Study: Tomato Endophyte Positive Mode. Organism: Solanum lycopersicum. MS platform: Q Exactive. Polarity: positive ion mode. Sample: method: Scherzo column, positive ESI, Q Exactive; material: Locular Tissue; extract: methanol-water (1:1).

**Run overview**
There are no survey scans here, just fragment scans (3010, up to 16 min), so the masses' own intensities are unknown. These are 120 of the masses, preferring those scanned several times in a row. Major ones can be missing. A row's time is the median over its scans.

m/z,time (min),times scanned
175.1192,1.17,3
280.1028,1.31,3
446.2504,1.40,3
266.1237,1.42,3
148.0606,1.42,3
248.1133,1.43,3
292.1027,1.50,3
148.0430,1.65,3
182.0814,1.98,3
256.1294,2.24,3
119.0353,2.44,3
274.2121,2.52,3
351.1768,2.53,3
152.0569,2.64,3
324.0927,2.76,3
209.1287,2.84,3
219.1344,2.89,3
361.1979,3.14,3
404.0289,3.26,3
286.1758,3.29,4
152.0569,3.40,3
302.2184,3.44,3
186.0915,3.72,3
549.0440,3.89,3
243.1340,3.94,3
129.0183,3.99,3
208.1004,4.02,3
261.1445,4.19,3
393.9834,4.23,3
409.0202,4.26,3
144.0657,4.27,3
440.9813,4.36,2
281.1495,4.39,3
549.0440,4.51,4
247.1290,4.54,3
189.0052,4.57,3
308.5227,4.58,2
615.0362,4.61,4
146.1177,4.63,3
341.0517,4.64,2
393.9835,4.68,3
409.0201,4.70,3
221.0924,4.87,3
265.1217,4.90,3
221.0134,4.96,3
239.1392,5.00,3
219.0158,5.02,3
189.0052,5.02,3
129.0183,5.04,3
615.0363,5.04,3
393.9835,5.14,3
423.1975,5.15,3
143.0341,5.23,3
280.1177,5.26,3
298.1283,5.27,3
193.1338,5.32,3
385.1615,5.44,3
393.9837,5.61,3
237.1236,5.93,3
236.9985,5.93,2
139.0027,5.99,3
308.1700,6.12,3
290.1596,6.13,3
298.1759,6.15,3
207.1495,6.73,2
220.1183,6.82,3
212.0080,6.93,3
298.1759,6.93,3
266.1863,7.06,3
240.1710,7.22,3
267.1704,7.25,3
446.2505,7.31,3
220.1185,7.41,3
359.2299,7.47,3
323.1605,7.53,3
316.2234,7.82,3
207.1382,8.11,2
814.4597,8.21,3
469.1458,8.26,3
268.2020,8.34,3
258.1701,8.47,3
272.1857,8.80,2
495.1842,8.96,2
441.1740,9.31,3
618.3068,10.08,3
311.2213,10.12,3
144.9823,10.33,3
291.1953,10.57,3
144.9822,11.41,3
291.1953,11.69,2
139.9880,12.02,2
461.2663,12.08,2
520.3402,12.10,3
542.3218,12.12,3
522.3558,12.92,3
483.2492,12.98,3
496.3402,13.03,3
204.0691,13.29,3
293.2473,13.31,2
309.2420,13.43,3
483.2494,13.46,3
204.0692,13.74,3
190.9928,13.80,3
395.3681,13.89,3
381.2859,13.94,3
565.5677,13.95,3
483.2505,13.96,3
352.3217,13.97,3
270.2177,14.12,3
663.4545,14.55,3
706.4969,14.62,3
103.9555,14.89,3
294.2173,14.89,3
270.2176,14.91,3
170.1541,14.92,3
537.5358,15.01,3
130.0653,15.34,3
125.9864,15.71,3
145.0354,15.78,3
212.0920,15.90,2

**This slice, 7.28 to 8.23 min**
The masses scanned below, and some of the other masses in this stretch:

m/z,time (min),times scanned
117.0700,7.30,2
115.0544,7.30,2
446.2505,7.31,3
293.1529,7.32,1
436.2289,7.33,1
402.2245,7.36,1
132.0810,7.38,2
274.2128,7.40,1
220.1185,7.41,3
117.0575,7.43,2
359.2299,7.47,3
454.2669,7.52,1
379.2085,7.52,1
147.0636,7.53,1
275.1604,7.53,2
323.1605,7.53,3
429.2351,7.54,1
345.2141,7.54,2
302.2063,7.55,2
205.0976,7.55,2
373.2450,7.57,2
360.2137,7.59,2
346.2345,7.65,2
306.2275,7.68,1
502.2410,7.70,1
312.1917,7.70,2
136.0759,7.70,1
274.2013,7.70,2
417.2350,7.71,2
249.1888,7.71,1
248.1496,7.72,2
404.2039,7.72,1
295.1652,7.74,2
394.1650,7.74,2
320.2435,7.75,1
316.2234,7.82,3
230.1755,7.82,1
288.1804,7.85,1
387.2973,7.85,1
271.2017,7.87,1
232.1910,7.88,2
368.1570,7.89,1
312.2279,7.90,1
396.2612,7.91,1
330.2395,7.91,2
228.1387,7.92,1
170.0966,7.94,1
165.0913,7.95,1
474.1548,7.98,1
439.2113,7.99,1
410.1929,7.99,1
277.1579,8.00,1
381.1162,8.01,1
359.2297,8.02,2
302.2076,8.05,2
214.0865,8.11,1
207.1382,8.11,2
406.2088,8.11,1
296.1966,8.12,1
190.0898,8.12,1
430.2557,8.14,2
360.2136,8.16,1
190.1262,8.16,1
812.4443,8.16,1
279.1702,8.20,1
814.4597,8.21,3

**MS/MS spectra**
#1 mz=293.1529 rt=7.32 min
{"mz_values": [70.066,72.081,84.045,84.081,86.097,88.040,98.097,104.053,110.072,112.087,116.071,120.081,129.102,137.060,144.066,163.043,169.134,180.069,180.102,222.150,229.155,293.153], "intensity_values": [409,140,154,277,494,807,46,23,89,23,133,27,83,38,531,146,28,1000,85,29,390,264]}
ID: Likely formula C12H24N2O4S ([M+H]+, ion C12H25N2O4S+). Class: Carboxylic acids and derivatives.
Fragment ions:
  70.066: C4H8N+
  72.081: C4H10N+
  84.045: C4H6NO+
  84.081: C5H10N+
  86.097: C5H12N+
  88.040: C3H6NO2+
  98.097: C6H12N+
  116.071: C5H10NO2+
  129.102: C6H13N2O+
  144.066: C6H10NO3+
  163.043: C6H11O3S+
  180.069: C6H14NO3S+
  180.102: C10H14NO2+
  229.155: C11H21N2O3+ (loss of CH4OS)
  293.153: C12H25N2O4S+ precursor

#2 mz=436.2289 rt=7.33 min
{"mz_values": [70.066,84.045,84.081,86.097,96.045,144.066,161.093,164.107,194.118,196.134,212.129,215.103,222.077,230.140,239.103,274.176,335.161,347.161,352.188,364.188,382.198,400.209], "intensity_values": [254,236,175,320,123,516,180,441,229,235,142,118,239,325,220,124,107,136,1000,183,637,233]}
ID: Likely formula C18H33N3O9 ([M+H]+, ion C18H34N3O9+).
Fragment ions:
  70.066: C4H8N+
  84.045: C4H6NO+
  84.081: C5H10N+
  86.097: C5H12N+
  96.045: C5H6NO+
  144.066: C6H10NO3+
  161.093: C6H13N2O3+
  164.107: C10H14NO+
  194.118: C11H16NO2+
  196.134: C11H18NO2+
  212.129: C11H18NO3+
  215.103: C9H15N2O4+
  222.077: C11H12NO4+
  230.140: C11H20NO4+
  239.103: C11H15N2O4+
  274.176: C12H24N3O4+
  335.161: C17H23N2O5+
  347.161: C18H23N2O5+
  352.188: C17H26N3O5+
  364.188: C18H26N3O5+
  382.198: C18H28N3O6+ (loss of 3 H2O)
  400.209: C18H30N3O7+ (loss of 2 H2O)

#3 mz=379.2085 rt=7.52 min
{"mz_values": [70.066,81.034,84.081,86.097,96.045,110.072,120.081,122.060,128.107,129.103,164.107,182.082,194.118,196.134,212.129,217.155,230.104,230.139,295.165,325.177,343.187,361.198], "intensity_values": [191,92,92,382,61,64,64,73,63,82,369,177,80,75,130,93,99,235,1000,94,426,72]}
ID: Best ion formula, uncertain: C16H31N2O8+.
Fragment ions:
  70.066: C4H8N+
  81.034: C5H5O+
  84.081: C5H10N+
  86.097: C5H12N+
  96.045: C5H6NO+
  120.081: C8H10N+
  122.060: C7H8NO+
  128.107: C7H14NO+
  129.103: C6H13N2O+
  164.107: C10H14NO+
  182.082: C9H12NO3+
  194.118: C11H16NO2+
  196.134: C11H18NO2+
  212.129: C11H18NO3+
  217.155: C10H21N2O3+
  230.139: C11H20NO4+
  295.165: C15H23N2O4+
  325.177: C16H25N2O5+ (loss of 3 H2O)
  343.187: C16H27N2O6+ (loss of 2 H2O)
  361.198: C16H29N2O7+ (loss of H2O)

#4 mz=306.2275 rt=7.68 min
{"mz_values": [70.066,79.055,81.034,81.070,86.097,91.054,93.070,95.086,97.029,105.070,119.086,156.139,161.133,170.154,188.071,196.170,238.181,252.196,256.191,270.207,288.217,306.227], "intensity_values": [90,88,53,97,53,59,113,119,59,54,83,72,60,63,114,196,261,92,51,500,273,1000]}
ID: Likely formula C15H31NO5 ([M+H]+, ion C15H32NO5+).
Fragment ions:
  70.066: C4H8N+
  79.055: C6H7+
  81.034: C5H5O+
  81.070: C6H9+
  86.097: C5H12N+
  91.054: C7H7+
  93.070: C7H9+
  95.086: C7H11+
  97.029: C5H5O2+
  105.070: C8H9+
  119.086: C9H11+
  156.139: C9H18NO+
  161.133: C12H17+
  170.154: C10H20NO+
  196.170: C12H22NO+
  238.181: C14H24NO2+
  252.196: C15H26NO2+ (loss of 3 H2O)
  256.191: C14H26NO3+
  270.207: C15H28NO3+ (loss of 2 H2O)
  288.217: C15H30NO4+ (loss of H2O)
  306.227: C15H32NO5+ precursor

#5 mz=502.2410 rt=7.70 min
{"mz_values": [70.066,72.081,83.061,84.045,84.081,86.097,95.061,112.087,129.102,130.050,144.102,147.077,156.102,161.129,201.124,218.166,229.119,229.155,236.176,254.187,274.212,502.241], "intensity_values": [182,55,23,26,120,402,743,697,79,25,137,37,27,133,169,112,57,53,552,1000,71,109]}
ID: Small ions: 161.129 C7H17N2O2+, 144.102 C7H14NO2+, 129.102 C6H13N2O+, 112.087 C5H10N3+, 95.061 C5H7N2+, 86.097 C5H12N+, 84.081 C5H10N+, 72.081 C4H10N+, 70.066 C4H8N+. Often a marker: 86.097 (leucine or isoleucine immonium), 70.066 (proline immonium); isomers are possible. Ranked ion formulas (unconfirmed): C22H36N3O10+ 0.12. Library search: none.

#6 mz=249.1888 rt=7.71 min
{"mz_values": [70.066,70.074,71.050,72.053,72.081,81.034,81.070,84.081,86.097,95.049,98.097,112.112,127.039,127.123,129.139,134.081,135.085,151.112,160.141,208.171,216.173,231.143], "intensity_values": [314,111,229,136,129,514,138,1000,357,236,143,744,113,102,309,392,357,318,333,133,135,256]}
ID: No confident formula. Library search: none.

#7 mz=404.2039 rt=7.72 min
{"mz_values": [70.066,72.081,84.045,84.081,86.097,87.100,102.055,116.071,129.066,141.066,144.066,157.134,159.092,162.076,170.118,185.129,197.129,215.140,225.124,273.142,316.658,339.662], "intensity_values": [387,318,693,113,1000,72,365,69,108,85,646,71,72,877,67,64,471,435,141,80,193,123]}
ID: Likely formula C17H29N3O8 ([M+H]+, ion C17H30N3O8+).
Fragment ions:
  70.066: C4H8N+
  72.081: C4H10N+
  84.045: C4H6NO+
  84.081: C5H10N+
  86.097: C5H12N+
  102.055: C4H8NO2+
  116.071: C5H10NO2+
  129.066: C5H9N2O2+
  141.066: C6H9N2O2+
  144.066: C6H10NO3+
  157.134: C8H17N2O+
  159.092: C10H11N2+
  162.076: C6H12NO4+
  170.118: C9H16NO2+
  185.129: C9H17N2O2+
  197.129: C10H17N2O2+
  215.140: C10H19N2O3+
  225.124: C11H17N2O3+

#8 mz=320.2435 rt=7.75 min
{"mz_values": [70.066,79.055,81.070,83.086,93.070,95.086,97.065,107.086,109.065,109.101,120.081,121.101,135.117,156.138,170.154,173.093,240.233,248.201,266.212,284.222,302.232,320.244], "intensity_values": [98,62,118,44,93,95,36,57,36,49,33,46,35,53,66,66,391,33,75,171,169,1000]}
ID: Likely formula C16H33NO5 ([M+H]+, ion C16H34NO5+).
Fragment ions:
  70.066: C4H8N+
  79.055: C6H7+
  81.070: C6H9+
  83.086: C6H11+
  93.070: C7H9+
  95.086: C7H11+
  97.065: C6H9O+
  107.086: C8H11+
  109.065: C7H9O+
  109.101: C8H13+
  120.081: C8H10N+
  121.101: C9H13+
  135.117: C10H15+
  156.138: C9H18NO+
  170.154: C10H20NO+
  240.233: C15H30NO+ (loss of CH4O4)
  248.201: C16H26NO+
  266.212: C16H28NO2+ (loss of 3 H2O)
  284.222: C16H30NO3+ (loss of 2 H2O)
  302.232: C16H32NO4+ (loss of H2O)
  320.244: C16H34NO5+ precursor

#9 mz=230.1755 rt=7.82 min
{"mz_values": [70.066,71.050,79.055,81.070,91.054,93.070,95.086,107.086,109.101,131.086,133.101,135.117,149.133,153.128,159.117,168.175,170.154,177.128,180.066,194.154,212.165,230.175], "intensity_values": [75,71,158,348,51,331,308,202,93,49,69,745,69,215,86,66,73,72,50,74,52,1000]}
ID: The ion is C12H24NO3+.
Fragment ions:
  70.066: C4H8N+
  71.050: C4H7O+
  79.055: C6H7+
  81.070: C6H9+
  91.054: C7H7+
  93.070: C7H9+
  95.086: C7H11+
  107.086: C8H11+
  109.101: C8H13+
  131.086: C10H11+
  133.101: C10H13+
  135.117: C10H15+
  149.133: C11H17+
  153.128: C10H17O+ (loss of C2H7NO2)
  159.117: C12H15+
  168.175: C11H22N+ (loss of CH2O3)
  170.154: C10H20NO+ (loss of C2H4O2)
  177.128: C12H17O+ (loss of 2 H2O + NH3)
  194.154: C12H20NO+ (loss of 2 H2O)
  212.165: C12H22NO2+ (loss of H2O)
  230.175: C12H24NO3+ precursor

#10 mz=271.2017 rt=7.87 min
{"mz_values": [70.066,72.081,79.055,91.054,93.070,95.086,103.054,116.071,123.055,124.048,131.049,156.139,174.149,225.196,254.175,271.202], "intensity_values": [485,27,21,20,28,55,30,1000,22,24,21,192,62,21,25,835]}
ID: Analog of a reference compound (CCCCCCCC(=O)N1CCCC1C(=O)O); mass difference +29.0265, +CH3N. Ion C14H27N2O3+, neutral C14H26N2O3. The scaffold is a hypothesis.
Fragment ions:
  70.066: C4H8N+
  116.071: C5H10NO2+
  156.139: C9H18NO+
  225.196: C13H25N2O+ (loss of CH2O2)
  271.202: C14H27N2O3+ precursor

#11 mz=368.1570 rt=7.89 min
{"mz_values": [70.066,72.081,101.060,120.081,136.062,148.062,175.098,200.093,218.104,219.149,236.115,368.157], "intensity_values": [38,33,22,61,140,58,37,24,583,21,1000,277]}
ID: Likely formula C15H21N5O6 ([M+H]+, ion C15H22N5O6+). Class: Purine nucleosides.
Fragment ions:
  120.081: C8H10N+
  136.062: C5H6N5+
  148.062: C6H6N5+
  218.104: C10H12N5O+
  236.115: C10H14N5O2+
  368.157: C15H22N5O6+ precursor
Structure candidates for C15H21N5O6 [M+H]+, most likely first:
  O=C(O)CCCCNc1ncnc2c1ncn2C1OC(CO)C(O)C1O 22%
  CC(CCNc1ncnc2c1ncn2C1OC(CO)C(O)C1O)C(=O)O (in silico) 16%
  not listed 62%

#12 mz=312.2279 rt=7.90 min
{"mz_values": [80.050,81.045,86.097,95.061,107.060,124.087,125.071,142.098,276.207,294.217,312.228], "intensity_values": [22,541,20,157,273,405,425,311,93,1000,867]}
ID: Likely formula C16H29N3O3 ([M+H]+, ion C16H30N3O3+).
Fragment ions:
  81.045: C4H5N2+
  95.061: C5H7N2+
  107.060: C6H7N2+
  124.087: C6H10N3+
  125.071: C6H9N2O+
  142.098: C6H12N3O+
  276.207: C16H26N3O+ (loss of 2 H2O)
  294.217: C16H28N3O2+ (loss of H2O)
  312.228: C16H30N3O3+ precursor
Structure candidates for C16H29N3O3 [M+H]+, most likely first:
  O=C(CCCCCCCCCO)NC(CO)Cc1cnc[nH]1 (in silico) 13%
  not listed 87%

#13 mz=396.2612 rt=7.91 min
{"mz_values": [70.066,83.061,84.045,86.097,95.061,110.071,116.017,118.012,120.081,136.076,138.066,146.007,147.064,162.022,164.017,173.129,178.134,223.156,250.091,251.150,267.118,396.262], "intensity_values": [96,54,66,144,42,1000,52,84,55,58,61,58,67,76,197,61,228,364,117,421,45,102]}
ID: Likely formula C19H33N5O4 ([M+H]+, ion C19H34N5O4+). Class: Polypeptides.
Fragment ions:
  70.066: C4H8N+
  83.061: C4H7N2+
  84.045: C4H6NO+
  86.097: C5H12N+
  95.061: C5H7N2+
  110.071: C5H8N3+
  120.081: C8H10N+
  136.076: C8H10NO+
  138.066: C6H8N3O+
  173.129: C8H17N2O2+
  178.134: C10H16N3+
  223.156: C11H19N4O+
  251.150: C12H19N4O2+
  396.262: C19H34N5O4+ precursor

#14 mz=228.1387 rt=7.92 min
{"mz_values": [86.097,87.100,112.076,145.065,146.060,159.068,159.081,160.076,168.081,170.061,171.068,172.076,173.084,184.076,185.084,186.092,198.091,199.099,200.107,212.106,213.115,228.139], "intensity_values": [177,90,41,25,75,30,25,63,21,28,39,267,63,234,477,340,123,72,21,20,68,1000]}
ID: Level 4: C15H18NO+.
Fragment ions:
  86.097: C5H12N+
  112.076: C6H10NO+
  145.065: C10H9O+ (loss of C5H9N)
  146.060: C9H8NO+ (loss of C6H10)
  159.081: C11H11O+ (loss of C4H7N)
  160.076: C10H10NO+ (loss of C5H8)
  168.081: C12H10N+ (loss of C3H8O)
  170.061: C11H8NO+ (loss of C4H10)
  172.076: C11H10NO+ (loss of C4H8)
  173.084: C11H11NO+•
  184.076: C12H10NO+ (loss of C3H8)
  185.084: C12H11NO+•
  186.092: C12H12NO+ (loss of C3H6)
  198.091: C13H12NO+ (loss of C2H6)
  199.099: C13H13NO+•
  200.107: C13H14NO+ (loss of C2H4)
  213.115: C14H15NO+•
  228.139: C15H18NO+ precursor

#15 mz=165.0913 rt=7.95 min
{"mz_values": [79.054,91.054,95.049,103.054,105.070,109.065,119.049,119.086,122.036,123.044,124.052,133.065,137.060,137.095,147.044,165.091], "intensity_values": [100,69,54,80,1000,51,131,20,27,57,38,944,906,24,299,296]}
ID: Level 3: C10H12O2 | [M+H]+ | Isoeugenol or isomer | CC=Cc1ccc(O)c(OC)c1. Class: Phenols.
Fragment ions:
  105.070: C8H9+ (loss of C2H4O2)
  109.065: C7H9O+ (loss of C3H4O)
  133.065: C9H9O+ (loss of CH4O)
  137.060: C8H9O2+ (loss of C2H4)
  165.091: C10H13O2+ precursor

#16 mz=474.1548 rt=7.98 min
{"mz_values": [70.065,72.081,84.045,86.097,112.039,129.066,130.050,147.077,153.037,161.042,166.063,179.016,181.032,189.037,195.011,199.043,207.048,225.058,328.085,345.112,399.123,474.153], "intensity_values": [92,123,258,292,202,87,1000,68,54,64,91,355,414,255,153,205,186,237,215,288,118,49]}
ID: Likely formula C19H27N3O9S ([M+H]+, ion C19H28N3O9S+). Class: Carboxylic acids and derivatives.
Fragment ions:
  70.065: C4H8N+
  72.081: C4H10N+
  84.045: C4H6NO+
  86.097: C5H12N+
  112.039: C5H6NO2+
  129.066: C5H9N2O2+
  130.050: C5H8NO3+
  147.077: C5H11N2O3+
  153.037: C8H9OS+
  161.042: C10H9S+
  179.016: C9H7O2S+
  181.032: C9H9O2S+
  189.037: C11H9OS+
  195.011: C9H7O3S+
  199.043: C9H11O3S+
  207.048: C11H11O2S+
  225.058: C11H13O3S+
  328.085: C14H18NO6S+
  345.112: C14H21N2O6S+
  399.123: C17H23N2O7S+ (loss of C2H5NO2)
  474.153: C19H28N3O9S+ precursor
Structure candidates for C19H27N3O9S [M+H]+, most likely first:
  NC(CCC(=O)NC(CSc1cc(CCCO)cc(O)c1O)C(=O)NCC(=O)O)C(=O)O (in silico) 10%
  not listed 90%

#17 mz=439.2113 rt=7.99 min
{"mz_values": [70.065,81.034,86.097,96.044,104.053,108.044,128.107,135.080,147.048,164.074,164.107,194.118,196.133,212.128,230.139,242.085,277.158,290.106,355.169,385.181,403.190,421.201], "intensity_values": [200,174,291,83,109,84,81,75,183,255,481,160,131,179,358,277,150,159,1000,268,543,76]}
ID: Mass differences fit 2 H2O to 403.190, 3 H2O to 385.181, C6H10O5 to 277.158. Small ions: 164.107 C10H14NO+, 128.107 C7H14NO+, 108.044 C6H6NO+, 96.044 C5H6NO+, 86.097 C5H12N+, 81.034 C5H5O+, 70.065 C4H8N+. Often a marker: 86.097 (leucine or isoleucine immonium), 70.065 (proline immonium); isomers are possible. Ranked ion formulas (unconfirmed): C18H35N2O8S+ 0.30. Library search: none.

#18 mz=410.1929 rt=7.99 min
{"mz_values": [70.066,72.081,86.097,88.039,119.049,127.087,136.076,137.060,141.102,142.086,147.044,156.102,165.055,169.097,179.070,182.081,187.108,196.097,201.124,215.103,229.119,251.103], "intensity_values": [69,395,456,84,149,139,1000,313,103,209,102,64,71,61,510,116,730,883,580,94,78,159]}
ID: Likely formula C19H27N3O7 ([M+H]+, ion C19H28N3O7+).
Fragment ions:
  70.066: C4H8N+
  72.081: C4H10N+
  86.097: C5H12N+
  88.039: C3H6NO2+
  119.049: C8H7O+
  127.087: C6H11N2O+
  136.076: C8H10NO+
  137.060: C8H9O2+
  141.102: C7H13N2O+
  142.086: C7H12NO2+
  147.044: C9H7O2+
  156.102: C8H14NO2+
  165.055: C9H9O3+
  169.097: C8H13N2O2+
  179.070: C10H11O3+
  182.081: C9H12NO3+
  187.108: C8H15N2O3+
  196.097: C10H14NO3+
  201.124: C9H17N2O3+
  215.103: C9H15N2O4+
  229.119: C10H17N2O4+
  251.103: C12H15N2O4+

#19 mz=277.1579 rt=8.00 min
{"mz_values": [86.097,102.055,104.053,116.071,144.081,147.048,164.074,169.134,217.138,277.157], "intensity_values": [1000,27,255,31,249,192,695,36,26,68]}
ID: Likely formula C12H24N2O3S ([M+H]+, ion C12H25N2O3S+). Class: Carboxylic acids and derivatives.
Fragment ions:
  86.097: C5H12N+
  104.053: C4H10NS+
  144.081: C10H10N+
  147.048: C6H11O2S+
  164.074: C6H14NO2S+
  277.157: C12H25N2O3S+ precursor
Structure candidates for C12H24N2O3S [M+H]+, most likely first:
  COC(=O)C(CCSC)NC(=O)C(N)CC(C)C (in silico) 12%
  not listed 88%

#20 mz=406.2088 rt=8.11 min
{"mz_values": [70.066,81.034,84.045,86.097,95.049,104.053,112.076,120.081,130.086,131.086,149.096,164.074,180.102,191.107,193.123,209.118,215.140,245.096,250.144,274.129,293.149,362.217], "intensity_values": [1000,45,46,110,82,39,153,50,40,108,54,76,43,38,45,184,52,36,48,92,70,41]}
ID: Best ion formula, uncertain: C18H32NO9+. A better scan would help confirm this.
Fragment ions:
  81.034: C5H5O+
  95.049: C6H7O+
  131.086: C10H11+
  149.096: C10H13O+
  180.102: C10H14NO2+
  193.123: C12H17O2+
  209.118: C12H17O3+
  274.129: C12H20NO6+
  362.217: C17H32NO7+ (loss of CO2)

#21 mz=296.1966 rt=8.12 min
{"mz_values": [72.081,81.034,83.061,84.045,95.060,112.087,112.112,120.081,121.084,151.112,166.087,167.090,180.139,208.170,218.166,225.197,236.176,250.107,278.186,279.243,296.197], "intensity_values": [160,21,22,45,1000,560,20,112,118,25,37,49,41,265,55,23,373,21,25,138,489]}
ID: Best ion formula, uncertain: C15H26N3O3+. Another ion of the same compound would help confirm this.
Fragment ions:
  72.081: C4H10N+
  84.045: C4H6NO+
  95.060: C5H7N2+
  112.087: C5H10N3+
  120.081: C8H10N+
  180.139: C11H18NO+
  208.170: C13H22NO+ (loss of C2H4N2O2)
  218.166: C13H20N3+ (loss of C2H6O3)
  236.176: C13H22N3O+ (loss of C2H4O2)
  296.197: C15H26N3O3+ precursor

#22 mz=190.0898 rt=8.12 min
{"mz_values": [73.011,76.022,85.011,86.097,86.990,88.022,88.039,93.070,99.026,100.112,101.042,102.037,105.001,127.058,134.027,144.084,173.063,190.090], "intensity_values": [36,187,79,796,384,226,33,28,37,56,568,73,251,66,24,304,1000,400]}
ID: [M+H]+ of C8H15NO2S; best candidate, uncertain: 2-(2-methylpropyl)-1,3-thiazolidine-4-carboxylic acid, CC(C)CC1NC(C(=O)O)CS1. Class: Carboxylic acids and derivatives.
Fragment ions:
  76.022: C2H6NS+
  85.011: C4H5S+
  86.097: C5H12N+
  86.990: C3H3OS+
  88.022: C3H6NS+
  100.112: C6H14N+ (loss of C2H2O2S)
  101.042: C5H9S+ (loss of C3H7NO2)
  102.037: C4H8NS+ (loss of C4H8O2)
  105.001: C3H5O2S+ (loss of C5H11N)
  127.058: C7H11S+ (loss of CH5NO2)
  144.084: C7H14NS+ (loss of CH2O2)
  173.063: C8H13O2S+ (loss of NH3)
  190.090: C8H16NO2S+ precursor
Structure candidates for C8H15NO2S [M+H]+, most likely first:
  2-(2-methylpropyl)-1,3-thiazolidine-4-carboxylic acid, CC(C)CC1NC(C(=O)O)CS1 68%
  2-butan-2-yl-1,3-thiazolidine-4-carboxylic acid, CCC(C)C1NC(C(=O)O)CS1 5%
  not listed 27%

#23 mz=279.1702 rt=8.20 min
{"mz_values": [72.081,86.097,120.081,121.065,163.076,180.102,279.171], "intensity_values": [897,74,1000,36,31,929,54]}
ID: Tentatively COC(=O)C(Cc1ccccc1)NC(=O)C(N)C(C)C or a related isomer (C15H22N2O3, [M+H]+). Class: Carboxylic acids and derivatives.
Fragment ions:
  72.081: C4H10N+
  86.097: C5H12N+
  120.081: C8H10N+
  180.102: C10H14NO2+ (loss of C5H9NO)
  279.171: C15H23N2O3+ precursor

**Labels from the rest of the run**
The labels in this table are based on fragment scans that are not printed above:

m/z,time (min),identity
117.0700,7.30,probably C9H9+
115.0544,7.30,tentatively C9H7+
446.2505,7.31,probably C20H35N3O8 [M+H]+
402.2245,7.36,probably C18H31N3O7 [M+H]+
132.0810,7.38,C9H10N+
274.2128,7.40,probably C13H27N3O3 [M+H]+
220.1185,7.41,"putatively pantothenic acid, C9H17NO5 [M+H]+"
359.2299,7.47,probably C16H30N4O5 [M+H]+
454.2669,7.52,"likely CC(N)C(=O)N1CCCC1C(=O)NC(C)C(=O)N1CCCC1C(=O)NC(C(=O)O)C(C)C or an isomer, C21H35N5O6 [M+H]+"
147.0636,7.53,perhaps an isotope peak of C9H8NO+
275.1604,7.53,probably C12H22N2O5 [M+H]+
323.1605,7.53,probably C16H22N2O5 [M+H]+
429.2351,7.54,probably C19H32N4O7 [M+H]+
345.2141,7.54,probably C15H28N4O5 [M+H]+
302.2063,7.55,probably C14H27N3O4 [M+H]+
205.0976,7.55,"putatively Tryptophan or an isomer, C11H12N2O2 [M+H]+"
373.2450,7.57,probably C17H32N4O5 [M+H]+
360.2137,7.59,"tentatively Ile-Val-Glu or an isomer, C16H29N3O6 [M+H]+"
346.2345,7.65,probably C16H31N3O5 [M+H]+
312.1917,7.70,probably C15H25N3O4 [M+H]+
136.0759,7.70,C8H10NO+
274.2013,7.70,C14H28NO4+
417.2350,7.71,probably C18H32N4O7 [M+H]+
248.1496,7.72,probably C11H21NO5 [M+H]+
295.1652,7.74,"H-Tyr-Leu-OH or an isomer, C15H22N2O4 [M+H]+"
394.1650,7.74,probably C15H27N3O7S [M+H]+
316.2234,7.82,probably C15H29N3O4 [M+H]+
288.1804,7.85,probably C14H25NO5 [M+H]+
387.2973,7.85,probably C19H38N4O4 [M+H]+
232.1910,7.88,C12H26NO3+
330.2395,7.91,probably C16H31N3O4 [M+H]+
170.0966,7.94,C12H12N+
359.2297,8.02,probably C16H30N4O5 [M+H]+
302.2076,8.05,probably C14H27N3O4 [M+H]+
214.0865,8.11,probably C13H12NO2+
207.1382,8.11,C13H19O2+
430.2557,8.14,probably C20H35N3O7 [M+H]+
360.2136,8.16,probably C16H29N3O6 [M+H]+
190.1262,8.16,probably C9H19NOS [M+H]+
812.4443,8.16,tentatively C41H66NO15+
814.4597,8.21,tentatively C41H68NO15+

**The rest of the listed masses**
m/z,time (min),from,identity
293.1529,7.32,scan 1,probably C12H24N2O4S [M+H]+
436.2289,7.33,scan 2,probably C18H33N3O9 [M+H]+
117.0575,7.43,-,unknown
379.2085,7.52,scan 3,tentatively C16H31N2O8+
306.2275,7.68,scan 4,probably C15H31NO5 [M+H]+
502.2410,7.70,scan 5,unknown
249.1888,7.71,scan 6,unknown
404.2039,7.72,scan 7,probably C17H29N3O8 [M+H]+
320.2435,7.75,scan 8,probably C16H33NO5 [M+H]+
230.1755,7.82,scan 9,C12H24NO3+
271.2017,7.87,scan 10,C14H27N2O3+
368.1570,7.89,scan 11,probably C15H21N5O6 [M+H]+
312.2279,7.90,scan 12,probably C16H29N3O3 [M+H]+
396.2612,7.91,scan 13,probably C19H33N5O4 [M+H]+
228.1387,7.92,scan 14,C15H18NO+
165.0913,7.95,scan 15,"tentatively Isoeugenol or an isomer, C10H12O2 [M+H]+"
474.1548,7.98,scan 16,probably C19H27N3O9S [M+H]+
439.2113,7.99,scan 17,unknown
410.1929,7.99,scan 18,probably C19H27N3O7 [M+H]+
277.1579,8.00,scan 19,probably C12H24N2O3S [M+H]+
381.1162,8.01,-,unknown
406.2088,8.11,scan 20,tentatively C18H32NO9+
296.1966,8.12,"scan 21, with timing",probably [M+NH4]+ of the molecule that gives 279.1702 (tentatively COC(=O)C(Cc1ccccc1)NC(=O)C(N)C(C)C or an isomer)
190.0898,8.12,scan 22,"tentatively 2-(2-methylpropyl)-1,3-thiazolidine-4-carboxylic acid, C8H15NO2S [M+H]+"
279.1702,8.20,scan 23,"tentatively COC(=O)C(Cc1ccccc1)NC(=O)C(N)C(C)C or an isomer, C15H22N2O3 [M+H]+"

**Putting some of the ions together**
- At 8.20 min, 2 masses probably come from one molecule, tentatively COC(=O)C(Cc1ccccc1)NC(=O)C(N)C(C)C or an isomer (C15H22N2O3): 279.1702 [M+H]+ and 296.1966 [M+NH4]+.